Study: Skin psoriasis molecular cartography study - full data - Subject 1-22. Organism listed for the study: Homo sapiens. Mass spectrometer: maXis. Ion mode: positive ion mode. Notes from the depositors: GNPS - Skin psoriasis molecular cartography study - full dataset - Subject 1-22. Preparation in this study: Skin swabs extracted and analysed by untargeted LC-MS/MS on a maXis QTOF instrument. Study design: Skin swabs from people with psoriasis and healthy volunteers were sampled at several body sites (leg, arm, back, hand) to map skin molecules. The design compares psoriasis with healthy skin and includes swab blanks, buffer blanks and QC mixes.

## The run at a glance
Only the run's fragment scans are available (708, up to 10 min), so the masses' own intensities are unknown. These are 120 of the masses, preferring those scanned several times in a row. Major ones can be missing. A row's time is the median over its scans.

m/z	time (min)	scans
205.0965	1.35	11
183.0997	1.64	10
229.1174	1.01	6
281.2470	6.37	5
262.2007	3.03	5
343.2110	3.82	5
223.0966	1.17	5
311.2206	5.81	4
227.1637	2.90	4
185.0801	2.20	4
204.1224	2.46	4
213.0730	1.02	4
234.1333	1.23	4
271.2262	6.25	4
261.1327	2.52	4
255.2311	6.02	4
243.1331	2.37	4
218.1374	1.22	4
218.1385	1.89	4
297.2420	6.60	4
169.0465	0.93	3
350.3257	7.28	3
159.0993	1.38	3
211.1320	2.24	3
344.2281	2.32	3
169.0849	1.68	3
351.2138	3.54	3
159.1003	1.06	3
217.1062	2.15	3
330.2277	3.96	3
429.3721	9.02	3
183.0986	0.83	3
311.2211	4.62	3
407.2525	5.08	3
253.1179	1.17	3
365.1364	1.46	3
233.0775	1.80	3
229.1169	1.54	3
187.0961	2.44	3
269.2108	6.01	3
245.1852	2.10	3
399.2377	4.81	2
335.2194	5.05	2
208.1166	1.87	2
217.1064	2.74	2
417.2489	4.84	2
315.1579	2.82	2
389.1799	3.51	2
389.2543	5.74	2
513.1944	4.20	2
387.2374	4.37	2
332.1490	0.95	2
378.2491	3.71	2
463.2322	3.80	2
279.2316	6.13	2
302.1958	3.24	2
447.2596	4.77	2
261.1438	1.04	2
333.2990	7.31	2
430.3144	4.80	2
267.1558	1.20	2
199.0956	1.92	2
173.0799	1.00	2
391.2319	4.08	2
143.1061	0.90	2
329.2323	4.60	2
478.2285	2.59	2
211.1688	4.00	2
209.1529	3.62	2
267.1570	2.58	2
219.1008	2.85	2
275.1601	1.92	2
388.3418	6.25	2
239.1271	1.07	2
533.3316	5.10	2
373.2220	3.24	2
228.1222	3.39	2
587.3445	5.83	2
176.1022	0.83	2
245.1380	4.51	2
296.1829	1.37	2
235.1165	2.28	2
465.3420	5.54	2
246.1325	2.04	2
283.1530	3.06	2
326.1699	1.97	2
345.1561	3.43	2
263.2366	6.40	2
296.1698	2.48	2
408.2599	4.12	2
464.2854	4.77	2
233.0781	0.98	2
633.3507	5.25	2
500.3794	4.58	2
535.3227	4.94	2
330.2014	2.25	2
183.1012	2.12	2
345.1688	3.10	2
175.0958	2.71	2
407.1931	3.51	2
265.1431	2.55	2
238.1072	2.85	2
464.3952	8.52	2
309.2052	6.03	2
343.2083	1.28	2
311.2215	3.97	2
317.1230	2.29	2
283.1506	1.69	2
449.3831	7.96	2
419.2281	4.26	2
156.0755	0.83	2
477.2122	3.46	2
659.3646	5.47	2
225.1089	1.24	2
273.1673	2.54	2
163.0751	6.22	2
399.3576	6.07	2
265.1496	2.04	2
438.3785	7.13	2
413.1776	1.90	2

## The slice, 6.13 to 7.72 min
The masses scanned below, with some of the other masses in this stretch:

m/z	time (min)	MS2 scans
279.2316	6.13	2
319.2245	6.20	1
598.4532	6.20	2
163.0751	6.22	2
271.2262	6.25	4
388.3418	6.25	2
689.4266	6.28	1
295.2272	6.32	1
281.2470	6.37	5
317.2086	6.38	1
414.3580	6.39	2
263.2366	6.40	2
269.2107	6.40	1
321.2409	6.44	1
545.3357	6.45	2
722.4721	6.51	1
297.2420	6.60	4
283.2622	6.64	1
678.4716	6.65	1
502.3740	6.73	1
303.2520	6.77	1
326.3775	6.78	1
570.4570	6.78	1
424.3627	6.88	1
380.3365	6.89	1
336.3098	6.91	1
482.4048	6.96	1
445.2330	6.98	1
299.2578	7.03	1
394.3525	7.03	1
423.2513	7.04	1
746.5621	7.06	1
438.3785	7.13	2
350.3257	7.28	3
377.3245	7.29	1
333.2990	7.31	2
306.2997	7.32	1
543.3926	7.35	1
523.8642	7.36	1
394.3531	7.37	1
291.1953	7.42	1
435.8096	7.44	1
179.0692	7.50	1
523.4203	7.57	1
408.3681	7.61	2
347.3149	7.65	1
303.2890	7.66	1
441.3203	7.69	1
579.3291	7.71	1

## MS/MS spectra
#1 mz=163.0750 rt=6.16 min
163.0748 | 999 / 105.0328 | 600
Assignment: Likely formula C10H10O2 ([M+H]+, ion C10H11O2+).
Peaks:
  105.0328 = C7H5O+ (loss of C3H6O)
  163.0748 = precursor
Candidates for C10H10O2 [M+H]+, with the chance of each:
  Allyl benzoate, C=CCOC(=O)c1ccccc1: 0.34
  1-(7-methoxycyclohepta-1,3,4,6-tetraen-1-yl)ethanone, COC1=CC=C=CC=C1C(C)=O: 0.10
  Benzoylacetone, CC(=O)CC(=O)c1ccccc1: 0.09
  not listed: 0.47

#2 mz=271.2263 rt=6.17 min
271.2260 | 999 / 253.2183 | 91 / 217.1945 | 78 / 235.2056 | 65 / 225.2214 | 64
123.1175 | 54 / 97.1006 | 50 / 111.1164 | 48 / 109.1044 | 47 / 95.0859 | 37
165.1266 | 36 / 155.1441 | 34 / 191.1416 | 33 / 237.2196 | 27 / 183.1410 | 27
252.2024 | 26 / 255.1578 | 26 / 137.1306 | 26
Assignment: Composition C16H31O3+; not identified further.

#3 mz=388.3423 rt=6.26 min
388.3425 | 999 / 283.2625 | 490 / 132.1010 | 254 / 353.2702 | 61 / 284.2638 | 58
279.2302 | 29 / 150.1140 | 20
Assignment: [M+H]+ of C22H45NO4; a weak lead is 2-[bis(2-hydroxyethyl)amino]ethyl hexadecanoate, CCCCCCCCCCCCCCCC(=O)OCCN(CCO)CCO or something close to it. Likely class: Fatty Acyls.
Peaks:
  132.1010 = C6H14NO2+
  283.2625 = C18H35O2+
  388.3425 = precursor

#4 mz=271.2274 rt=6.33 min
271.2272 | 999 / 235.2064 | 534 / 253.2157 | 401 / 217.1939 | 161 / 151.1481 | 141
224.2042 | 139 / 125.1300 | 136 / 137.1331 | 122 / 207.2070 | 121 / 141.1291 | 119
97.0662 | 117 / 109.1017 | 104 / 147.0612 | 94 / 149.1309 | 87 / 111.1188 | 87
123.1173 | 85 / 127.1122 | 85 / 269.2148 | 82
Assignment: Ion formula probably C16H31O3+.

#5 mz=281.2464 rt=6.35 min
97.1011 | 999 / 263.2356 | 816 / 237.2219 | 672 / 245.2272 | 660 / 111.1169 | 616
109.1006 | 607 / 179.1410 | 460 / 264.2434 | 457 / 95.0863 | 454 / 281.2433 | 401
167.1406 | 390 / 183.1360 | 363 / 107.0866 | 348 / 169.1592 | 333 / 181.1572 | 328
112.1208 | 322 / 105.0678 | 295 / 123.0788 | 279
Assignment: Composition C18H33O2+; not identified further.
Peaks:
  95.0863 = C7H11+
  97.1011 = C7H13+
  107.0866 = C8H11+
  109.1006 = C8H13+
  111.1169 = C8H15+
  169.1592 = C11H21O+
  181.1572 = C12H21O+
  237.2219 = C16H29O+ (loss of C2H4O)
  245.2272 = C18H29+ (loss of 2 H2O)
  263.2356 = C18H31O+ (loss of H2O)

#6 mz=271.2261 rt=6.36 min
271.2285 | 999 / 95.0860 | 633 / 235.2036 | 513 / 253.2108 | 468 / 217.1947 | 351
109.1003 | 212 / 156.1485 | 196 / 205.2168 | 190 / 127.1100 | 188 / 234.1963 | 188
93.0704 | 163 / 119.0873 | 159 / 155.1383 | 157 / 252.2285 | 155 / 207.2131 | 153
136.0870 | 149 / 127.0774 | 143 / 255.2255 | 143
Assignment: Ion formula probably C16H31O3+.

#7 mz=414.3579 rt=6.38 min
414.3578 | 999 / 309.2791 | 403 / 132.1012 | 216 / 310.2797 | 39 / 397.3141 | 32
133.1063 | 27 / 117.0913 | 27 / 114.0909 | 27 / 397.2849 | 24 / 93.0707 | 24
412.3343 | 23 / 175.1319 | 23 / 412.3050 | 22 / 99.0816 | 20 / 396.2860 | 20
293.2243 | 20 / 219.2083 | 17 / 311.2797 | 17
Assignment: Composition C24H48NO4+; not identified further.
Peaks:
  93.0707 = C7H9+
  114.0909 = C6H12NO+
  117.0913 = C6H13O2+
  132.1012 = C6H14NO2+
  175.1319 = C9H19O3+
  309.2791 = C20H37O2+
  414.3578 = precursor

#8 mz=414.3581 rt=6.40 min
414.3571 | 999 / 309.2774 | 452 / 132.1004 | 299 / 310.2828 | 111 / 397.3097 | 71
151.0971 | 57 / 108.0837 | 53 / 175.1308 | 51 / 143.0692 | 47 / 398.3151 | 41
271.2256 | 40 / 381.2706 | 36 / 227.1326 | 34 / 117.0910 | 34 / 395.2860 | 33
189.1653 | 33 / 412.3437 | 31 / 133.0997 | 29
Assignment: Ion formula probably C24H48NO4+.

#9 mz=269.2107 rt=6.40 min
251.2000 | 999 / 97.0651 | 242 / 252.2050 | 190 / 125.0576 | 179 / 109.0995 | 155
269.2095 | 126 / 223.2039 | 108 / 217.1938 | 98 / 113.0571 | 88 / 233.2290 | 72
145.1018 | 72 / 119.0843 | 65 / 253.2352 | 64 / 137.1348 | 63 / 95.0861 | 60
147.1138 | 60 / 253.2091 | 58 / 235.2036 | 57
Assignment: Likely formula C16H28O3 ([M+H]+, ion C16H29O3+).
Peaks:
  95.0861 = C7H11+
  97.0651 = C6H9O+
  119.0843 = C9H11+
  145.1018 = C11H13+
  223.2039 = C15H27O+ (loss of CH2O2)
  251.2000 = C16H27O2+ (loss of H2O)
  269.2095 = precursor

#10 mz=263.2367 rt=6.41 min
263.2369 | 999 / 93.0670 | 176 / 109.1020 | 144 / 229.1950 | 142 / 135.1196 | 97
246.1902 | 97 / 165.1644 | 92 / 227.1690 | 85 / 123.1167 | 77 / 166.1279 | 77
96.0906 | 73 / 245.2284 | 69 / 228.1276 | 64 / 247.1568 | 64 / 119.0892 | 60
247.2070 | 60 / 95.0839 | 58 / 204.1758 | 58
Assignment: Composition C18H31O+; not identified further.

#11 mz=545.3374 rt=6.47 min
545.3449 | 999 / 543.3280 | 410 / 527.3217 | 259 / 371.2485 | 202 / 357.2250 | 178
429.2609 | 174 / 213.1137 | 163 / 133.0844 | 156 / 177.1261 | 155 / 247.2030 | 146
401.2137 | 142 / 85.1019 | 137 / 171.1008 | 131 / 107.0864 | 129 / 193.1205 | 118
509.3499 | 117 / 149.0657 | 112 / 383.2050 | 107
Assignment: Small ions: 107.0864 C8H11+, 85.1019 C6H13+. No confident formula. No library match.

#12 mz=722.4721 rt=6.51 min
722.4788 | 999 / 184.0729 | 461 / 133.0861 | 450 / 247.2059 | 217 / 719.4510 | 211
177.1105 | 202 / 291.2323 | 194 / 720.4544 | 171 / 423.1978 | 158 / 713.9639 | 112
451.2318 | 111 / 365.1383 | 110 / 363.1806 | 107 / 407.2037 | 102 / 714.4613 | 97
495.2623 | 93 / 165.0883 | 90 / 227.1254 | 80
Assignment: Fragments are those of a phosphatidylcholine. Mass fits PC 32:6, C40H68NO8P, as [M+H]+.
Peaks:
  184.0729 = C5H15NO4P+
  247.2059 = C17H27O+
  291.2323 = C19H31O2+
  722.4788 = precursor

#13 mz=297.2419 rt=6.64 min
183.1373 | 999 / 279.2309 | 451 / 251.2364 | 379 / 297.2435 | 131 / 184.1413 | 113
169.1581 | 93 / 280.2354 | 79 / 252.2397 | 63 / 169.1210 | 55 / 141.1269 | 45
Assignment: Composition C18H33O3+; not identified further.
Peaks:
  141.1269 = C9H17O+
  169.1210 = C10H17O2+
  169.1581 = C11H21O+
  183.1373 = C11H19O2+
  251.2364 = C17H31O+ (loss of CH2O2)
  279.2309 = C18H31O2+ (loss of H2O)
  297.2435 = precursor

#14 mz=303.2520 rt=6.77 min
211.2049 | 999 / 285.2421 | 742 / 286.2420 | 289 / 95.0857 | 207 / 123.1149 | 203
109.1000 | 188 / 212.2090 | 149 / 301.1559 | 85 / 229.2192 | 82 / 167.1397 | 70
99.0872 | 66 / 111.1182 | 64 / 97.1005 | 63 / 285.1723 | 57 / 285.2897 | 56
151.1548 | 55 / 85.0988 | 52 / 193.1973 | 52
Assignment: Tentatively the lipid MG 14:0 (C17H34O4, [M+H]+). This scan alone may not settle the call.
Peaks:
  95.0857 = C7H11+
  97.1005 = C7H13+
  109.1000 = C8H13+
  211.2049 = C14H27O+ (loss of C3H8O3)
  285.2421 = C17H33O3+ (loss of H2O)

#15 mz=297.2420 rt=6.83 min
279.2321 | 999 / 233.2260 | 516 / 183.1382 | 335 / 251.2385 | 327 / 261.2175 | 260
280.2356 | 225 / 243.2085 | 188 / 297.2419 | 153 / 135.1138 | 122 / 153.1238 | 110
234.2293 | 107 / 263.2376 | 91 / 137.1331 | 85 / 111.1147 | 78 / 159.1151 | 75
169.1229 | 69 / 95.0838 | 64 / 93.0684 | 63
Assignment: Likely formula C18H32O3 ([M+H]+, ion C18H33O3+).
Peaks:
  137.1331 = C10H17+
  169.1229 = C10H17O2+
  183.1382 = C11H19O2+
  233.2260 = C17H29+ (loss of CH2O2 + H2O)
  251.2385 = C17H31O+ (loss of CH2O2)
  279.2321 = C18H31O2+ (loss of H2O)
  297.2419 = precursor

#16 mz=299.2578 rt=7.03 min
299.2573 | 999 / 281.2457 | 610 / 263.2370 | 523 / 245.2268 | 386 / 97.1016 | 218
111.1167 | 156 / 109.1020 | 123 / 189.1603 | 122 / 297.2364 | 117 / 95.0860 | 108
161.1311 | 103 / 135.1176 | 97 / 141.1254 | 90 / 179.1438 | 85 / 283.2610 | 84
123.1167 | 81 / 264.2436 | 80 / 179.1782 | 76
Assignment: Composition C18H35O3+; not identified further.
Peaks:
  95.0860 = C7H11+
  97.1016 = C7H13+
  109.1020 = C8H13+
  111.1167 = C8H15+
  123.1167 = C9H15+
  135.1176 = C10H15+
  161.1311 = C12H17+
  179.1782 = C13H23+
  245.2268 = C18H29+ (loss of 3 H2O)
  263.2370 = C18H31O+ (loss of 2 H2O)
  281.2457 = C18H33O2+ (loss of H2O)
  299.2573 = precursor

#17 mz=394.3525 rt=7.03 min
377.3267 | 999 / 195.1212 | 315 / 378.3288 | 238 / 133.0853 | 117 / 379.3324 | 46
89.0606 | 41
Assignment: Likely formula C21H44O5 ([M+NH4]+, ion C21H48NO5+). Likely class: Organooxygen compounds.
Peaks:
  195.1212 = C8H19O5+
  377.3267 = C21H45O5+ (loss of NH3)
Candidates for C21H44O5 [M+NH4]+, with the chance of each:
  2-[2-[2-(2-tridecoxyethoxy)ethoxy]ethoxy]ethanol, CCCCCCCCCCCCCOCCOCCOCCOCCO: 0.26
  2-[2-[2-[2-(11-methyldodecoxy)ethoxy]ethoxy]ethoxy]ethanol, CC(C)CCCCCCCCCCOCCOCCOCCOCCO: 0.03
  not listed: 0.71

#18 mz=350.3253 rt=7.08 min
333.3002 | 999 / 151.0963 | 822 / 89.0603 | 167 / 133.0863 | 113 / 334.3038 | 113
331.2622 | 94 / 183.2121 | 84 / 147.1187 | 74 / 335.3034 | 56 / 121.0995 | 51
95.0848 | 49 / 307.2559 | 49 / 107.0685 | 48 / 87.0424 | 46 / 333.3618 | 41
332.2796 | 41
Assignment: Likely formula C19H40O4 ([M+NH4]+, ion C19H44NO4+). Likely class: Organooxygen compounds.
Peaks:
  95.0848 = C7H11+
  151.0963 = C6H15O4+
  333.3002 = C19H41O4+ (loss of NH3)
Candidates for C19H40O4 [M+NH4]+, with the chance of each:
  2-[2-(2-tridecoxyethoxy)ethoxy]ethanol, CCCCCCCCCCCCCOCCOCCOCCO: 0.50
  2-[2-[2-(11-methyldodecoxy)ethoxy]ethoxy]ethanol, CC(C)CCCCCCCCCCOCCOCCOCCO: 0.08
  not listed: 0.42

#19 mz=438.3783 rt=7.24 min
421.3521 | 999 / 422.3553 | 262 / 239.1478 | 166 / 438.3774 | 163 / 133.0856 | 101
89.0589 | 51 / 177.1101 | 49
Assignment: Likely formula C23H48O6 ([M+NH4]+, ion C23H52NO6+). Likely class: Organooxygen compounds.
Peaks:
  239.1478 = C10H23O6+
  421.3521 = C23H49O6+ (loss of NH3)
  438.3774 = precursor
Candidates for C23H48O6 [M+NH4]+, with the chance of each:
  2-[2-[2-[2-(2-tridecoxyethoxy)ethoxy]ethoxy]ethoxy]ethanol, CCCCCCCCCCCCCOCCOCCOCCOCCOCCO: 0.37
  CCCCCCCCCCC(C)COCCOCCOCCOCCOCCO (in silico): 0.03
  not listed: 0.60

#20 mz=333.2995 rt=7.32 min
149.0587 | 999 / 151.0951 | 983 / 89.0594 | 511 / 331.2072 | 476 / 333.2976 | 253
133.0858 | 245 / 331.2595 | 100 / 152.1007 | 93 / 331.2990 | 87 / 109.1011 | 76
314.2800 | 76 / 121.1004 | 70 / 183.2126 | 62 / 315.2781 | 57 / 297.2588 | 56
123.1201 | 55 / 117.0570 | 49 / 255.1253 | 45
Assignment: This mass peaks at the same time as that of scan 18, and the two masses fit one molecule, C19H40O4, as [M+NH4]+ there and [M+H]+ here. The ion is then C19H41O4+.
Peaks:
  109.1011 = C8H13+
  121.1004 = C9H13+
  151.0951 = C6H15O4+
  333.2976 = precursor
Candidates for C19H40O4 [M+H]+, with the chance of each:
  2-[2-(2-tridecoxyethoxy)ethoxy]ethanol, CCCCCCCCCCCCCOCCOCCOCCO: 0.38
  2-[2-(2-tridecan-5-yloxyethoxy)ethoxy]ethanol, CCCCCCCCC(CCCC)OCCOCCOCCO: 0.04
  2-[2-(2-tridecan-6-yloxyethoxy)ethoxy]ethanol, CCCCCCCC(CCCCC)OCCOCCOCCO: 0.04
  1-[2-[2-(2-hexoxyethoxy)ethoxy]ethoxy]heptane, CCCCCCCOCCOCCOCCOCCCCCC: 0.03
  not listed: 0.51

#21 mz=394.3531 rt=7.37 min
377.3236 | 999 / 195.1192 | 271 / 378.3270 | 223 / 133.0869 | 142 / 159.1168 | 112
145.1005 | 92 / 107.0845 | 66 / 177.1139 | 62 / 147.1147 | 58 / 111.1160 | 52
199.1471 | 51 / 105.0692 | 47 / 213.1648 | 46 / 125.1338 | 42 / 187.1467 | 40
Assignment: Likely formula C21H44O5 ([M+NH4]+, ion C21H48NO5+). Likely class: Organooxygen compounds.
Peaks:
  105.0692 = C8H9+
  107.0845 = C8H11+
  111.1160 = C8H15+
  145.1005 = C11H13+
  159.1168 = C12H15+
  187.1467 = C14H19+
  377.3236 = C21H45O5+ (loss of NH3)
Candidates for C21H44O5 [M+NH4]+, with the chance of each:
  2-[2-[2-(2-tridecoxyethoxy)ethoxy]ethoxy]ethanol, CCCCCCCCCCCCCOCCOCCOCCOCCO: 0.24
  2-[2-[2-[2-(11-methyldodecoxy)ethoxy]ethoxy]ethoxy]ethanol, CC(C)CCCCCCCCCCOCCOCCOCCOCCO: 0.10
  CCCCCCCCCC(C)CCOCCOCCOCCOCCO (in silico): 0.03
  not listed: 0.63

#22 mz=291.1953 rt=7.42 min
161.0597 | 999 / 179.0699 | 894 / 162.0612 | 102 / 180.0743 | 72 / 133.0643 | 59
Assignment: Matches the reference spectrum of Octinoxate. Formula C18H26O3, ion [M+H]+, structure CCCCC(CC)COC(=O)C=Cc1ccc(OC)cc1. (Cinnamic acids and derivatives).
Peaks:
  133.0643 = C9H9O+ (*C=Cc1ccc(OC)cc1)
  161.0597 = C10H9O2+ (*C(=O)C=Cc1ccc(OC)cc1)
  179.0699 = C10H11O3+ (*OC(=O)C=Cc1ccc(OC)cc1)

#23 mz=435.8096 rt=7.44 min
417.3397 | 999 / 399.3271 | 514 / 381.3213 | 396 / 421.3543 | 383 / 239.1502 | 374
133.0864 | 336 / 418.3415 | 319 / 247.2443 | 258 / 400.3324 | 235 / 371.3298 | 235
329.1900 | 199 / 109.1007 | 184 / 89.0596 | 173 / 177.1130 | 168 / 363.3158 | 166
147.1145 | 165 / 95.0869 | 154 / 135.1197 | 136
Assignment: Small ions: 133.0864 C6H13O3+, 109.1007 C8H13+, 89.0596 C4H9O2+. No confident formula. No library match.

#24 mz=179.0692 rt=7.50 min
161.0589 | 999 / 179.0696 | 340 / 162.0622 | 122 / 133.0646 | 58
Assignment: [M+H]+ of C10H10O3; best candidate, uncertain: 4-Methoxycinnamic acid, COc1ccc(C=CC(=O)O)cc1. Likely class: Cinnamic acids and derivatives.
Peaks:
  133.0646 = C9H9O+ (loss of CH2O2)
  161.0589 = C10H9O2+ (loss of H2O)
  179.0696 = precursor
Candidates for C10H10O3 [M+H]+, with the chance of each:
  4-Methoxycinnamic acid, COc1ccc(C=CC(=O)O)cc1: 0.68
  not listed: 0.32

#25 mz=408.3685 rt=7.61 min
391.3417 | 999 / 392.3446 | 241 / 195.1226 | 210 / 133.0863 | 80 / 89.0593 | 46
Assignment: [M+NH4]+ of C22H46O5; a weak lead is 2-[2-[2-(2-tetradecoxyethoxy)ethoxy]ethoxy]ethanol, CCCCCCCCCCCCCCOCCOCCOCCOCCO or something close to it. Likely class: Organooxygen compounds.
Peaks:
  195.1226 = C8H19O5+
  391.3417 = C22H47O5+ (loss of NH3)

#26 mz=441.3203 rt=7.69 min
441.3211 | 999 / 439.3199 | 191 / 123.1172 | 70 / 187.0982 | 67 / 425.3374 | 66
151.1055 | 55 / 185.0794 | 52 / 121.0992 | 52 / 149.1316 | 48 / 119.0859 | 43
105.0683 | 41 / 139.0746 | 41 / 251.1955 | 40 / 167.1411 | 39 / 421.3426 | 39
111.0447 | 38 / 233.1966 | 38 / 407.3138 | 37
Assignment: Small ions: 123.1172 C9H15+, 119.0859 C9H11+, 111.0447 C6H7O2+. No confident formula. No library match.

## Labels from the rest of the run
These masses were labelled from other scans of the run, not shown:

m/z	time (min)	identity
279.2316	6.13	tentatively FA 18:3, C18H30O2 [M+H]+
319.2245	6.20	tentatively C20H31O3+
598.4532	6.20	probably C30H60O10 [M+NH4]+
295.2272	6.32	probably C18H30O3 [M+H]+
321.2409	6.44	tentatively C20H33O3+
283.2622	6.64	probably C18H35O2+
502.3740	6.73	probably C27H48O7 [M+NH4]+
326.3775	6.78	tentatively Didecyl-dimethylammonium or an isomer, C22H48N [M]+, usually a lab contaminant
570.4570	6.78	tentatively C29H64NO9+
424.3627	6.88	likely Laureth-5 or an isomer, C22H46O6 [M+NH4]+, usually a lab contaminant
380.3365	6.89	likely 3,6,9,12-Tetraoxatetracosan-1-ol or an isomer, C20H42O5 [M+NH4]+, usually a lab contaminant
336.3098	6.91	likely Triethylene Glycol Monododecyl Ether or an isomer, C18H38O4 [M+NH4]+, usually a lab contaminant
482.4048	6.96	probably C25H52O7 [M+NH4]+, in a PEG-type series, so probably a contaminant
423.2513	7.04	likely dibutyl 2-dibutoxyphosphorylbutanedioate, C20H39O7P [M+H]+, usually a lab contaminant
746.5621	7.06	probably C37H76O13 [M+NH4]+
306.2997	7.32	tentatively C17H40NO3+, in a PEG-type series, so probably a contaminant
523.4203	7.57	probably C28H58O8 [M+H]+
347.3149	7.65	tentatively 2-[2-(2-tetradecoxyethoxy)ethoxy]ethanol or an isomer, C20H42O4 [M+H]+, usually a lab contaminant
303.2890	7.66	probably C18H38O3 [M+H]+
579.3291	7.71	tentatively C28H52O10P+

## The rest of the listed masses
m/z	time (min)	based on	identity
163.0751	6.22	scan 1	probably C10H10O2 [M+H]+
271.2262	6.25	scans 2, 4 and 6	probably C16H31O3+
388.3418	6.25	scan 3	tentatively 2-[bis(2-hydroxyethyl)amino]ethyl hexadecanoate or an isomer, C22H45NO4 [M+H]+, usually a lab contaminant
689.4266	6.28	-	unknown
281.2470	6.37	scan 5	C18H33O2+
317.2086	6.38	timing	probably [M+Na]+ of the molecule that gives 295.2272 (C18H30O3)
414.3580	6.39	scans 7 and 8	C24H48NO4+
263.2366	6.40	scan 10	probably C18H31O+
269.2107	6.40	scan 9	probably C16H28O3 [M+H]+
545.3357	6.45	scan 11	unknown
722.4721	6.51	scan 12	PC 32:6, C40H68NO8P [M+H]+
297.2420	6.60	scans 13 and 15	probably C18H32O3 [M+H]+
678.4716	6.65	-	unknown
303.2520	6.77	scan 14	tentatively MG 14:0, C17H34O4 [M+H]+
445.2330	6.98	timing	probably [M+Na]+ of the molecule that gives 423.2513 (likely dibutyl 2-dibutoxyphosphorylbutanedioate), usually a lab contaminant
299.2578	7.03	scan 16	C18H35O3+
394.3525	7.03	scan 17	probably C21H44O5 [M+NH4]+, in a PEG-type series, so probably a contaminant
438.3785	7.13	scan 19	probably C23H48O6 [M+NH4]+, in a PEG-type series, so probably a contaminant
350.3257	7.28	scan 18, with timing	probably [M+NH4]+ of the molecule that gives 333.2990 (C19H40O4)
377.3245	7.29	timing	probably [M+H]+ of the molecule that gives 394.3531 (C21H44O5), in a PEG-type series, so probably a contaminant
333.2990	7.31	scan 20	probably C19H40O4 [M+H]+
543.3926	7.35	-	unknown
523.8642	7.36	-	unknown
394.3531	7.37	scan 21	probably C21H44O5 [M+NH4]+, in a PEG-type series, so probably a contaminant
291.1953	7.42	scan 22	putatively Octinoxate, C18H26O3 [M+H]+, usually a lab contaminant
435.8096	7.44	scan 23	unknown
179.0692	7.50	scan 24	tentatively 4-Methoxycinnamic acid, C10H10O3 [M+H]+
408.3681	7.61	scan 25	tentatively 2-[2-[2-(2-tetradecoxyethoxy)ethoxy]ethoxy]ethanol or an isomer, C22H46O5 [M+NH4]+, usually a lab contaminant
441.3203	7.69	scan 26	unknown

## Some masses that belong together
- At 6.32 min, 2 masses probably come from one molecule, C18H30O3: 295.2272 [M+H]+ and 317.2086 [M+Na]+.
- At 7.04 min, 2 masses probably come from one molecule, likely dibutyl 2-dibutoxyphosphorylbutanedioate (C20H39O7P), usually a lab contaminant: 423.2513 [M+H]+ and 445.2330 [M+Na]+.
- At 7.31 min, 2 masses probably come from one molecule, C19H40O4: 333.2990 [M+H]+ and 350.3257 [M+NH4]+.
- At 7.37 min, 2 masses probably come from one molecule, C21H44O5, in a PEG-type series, so probably a contaminant: 394.3531 [M+NH4]+ and 377.3245 [M+H]+.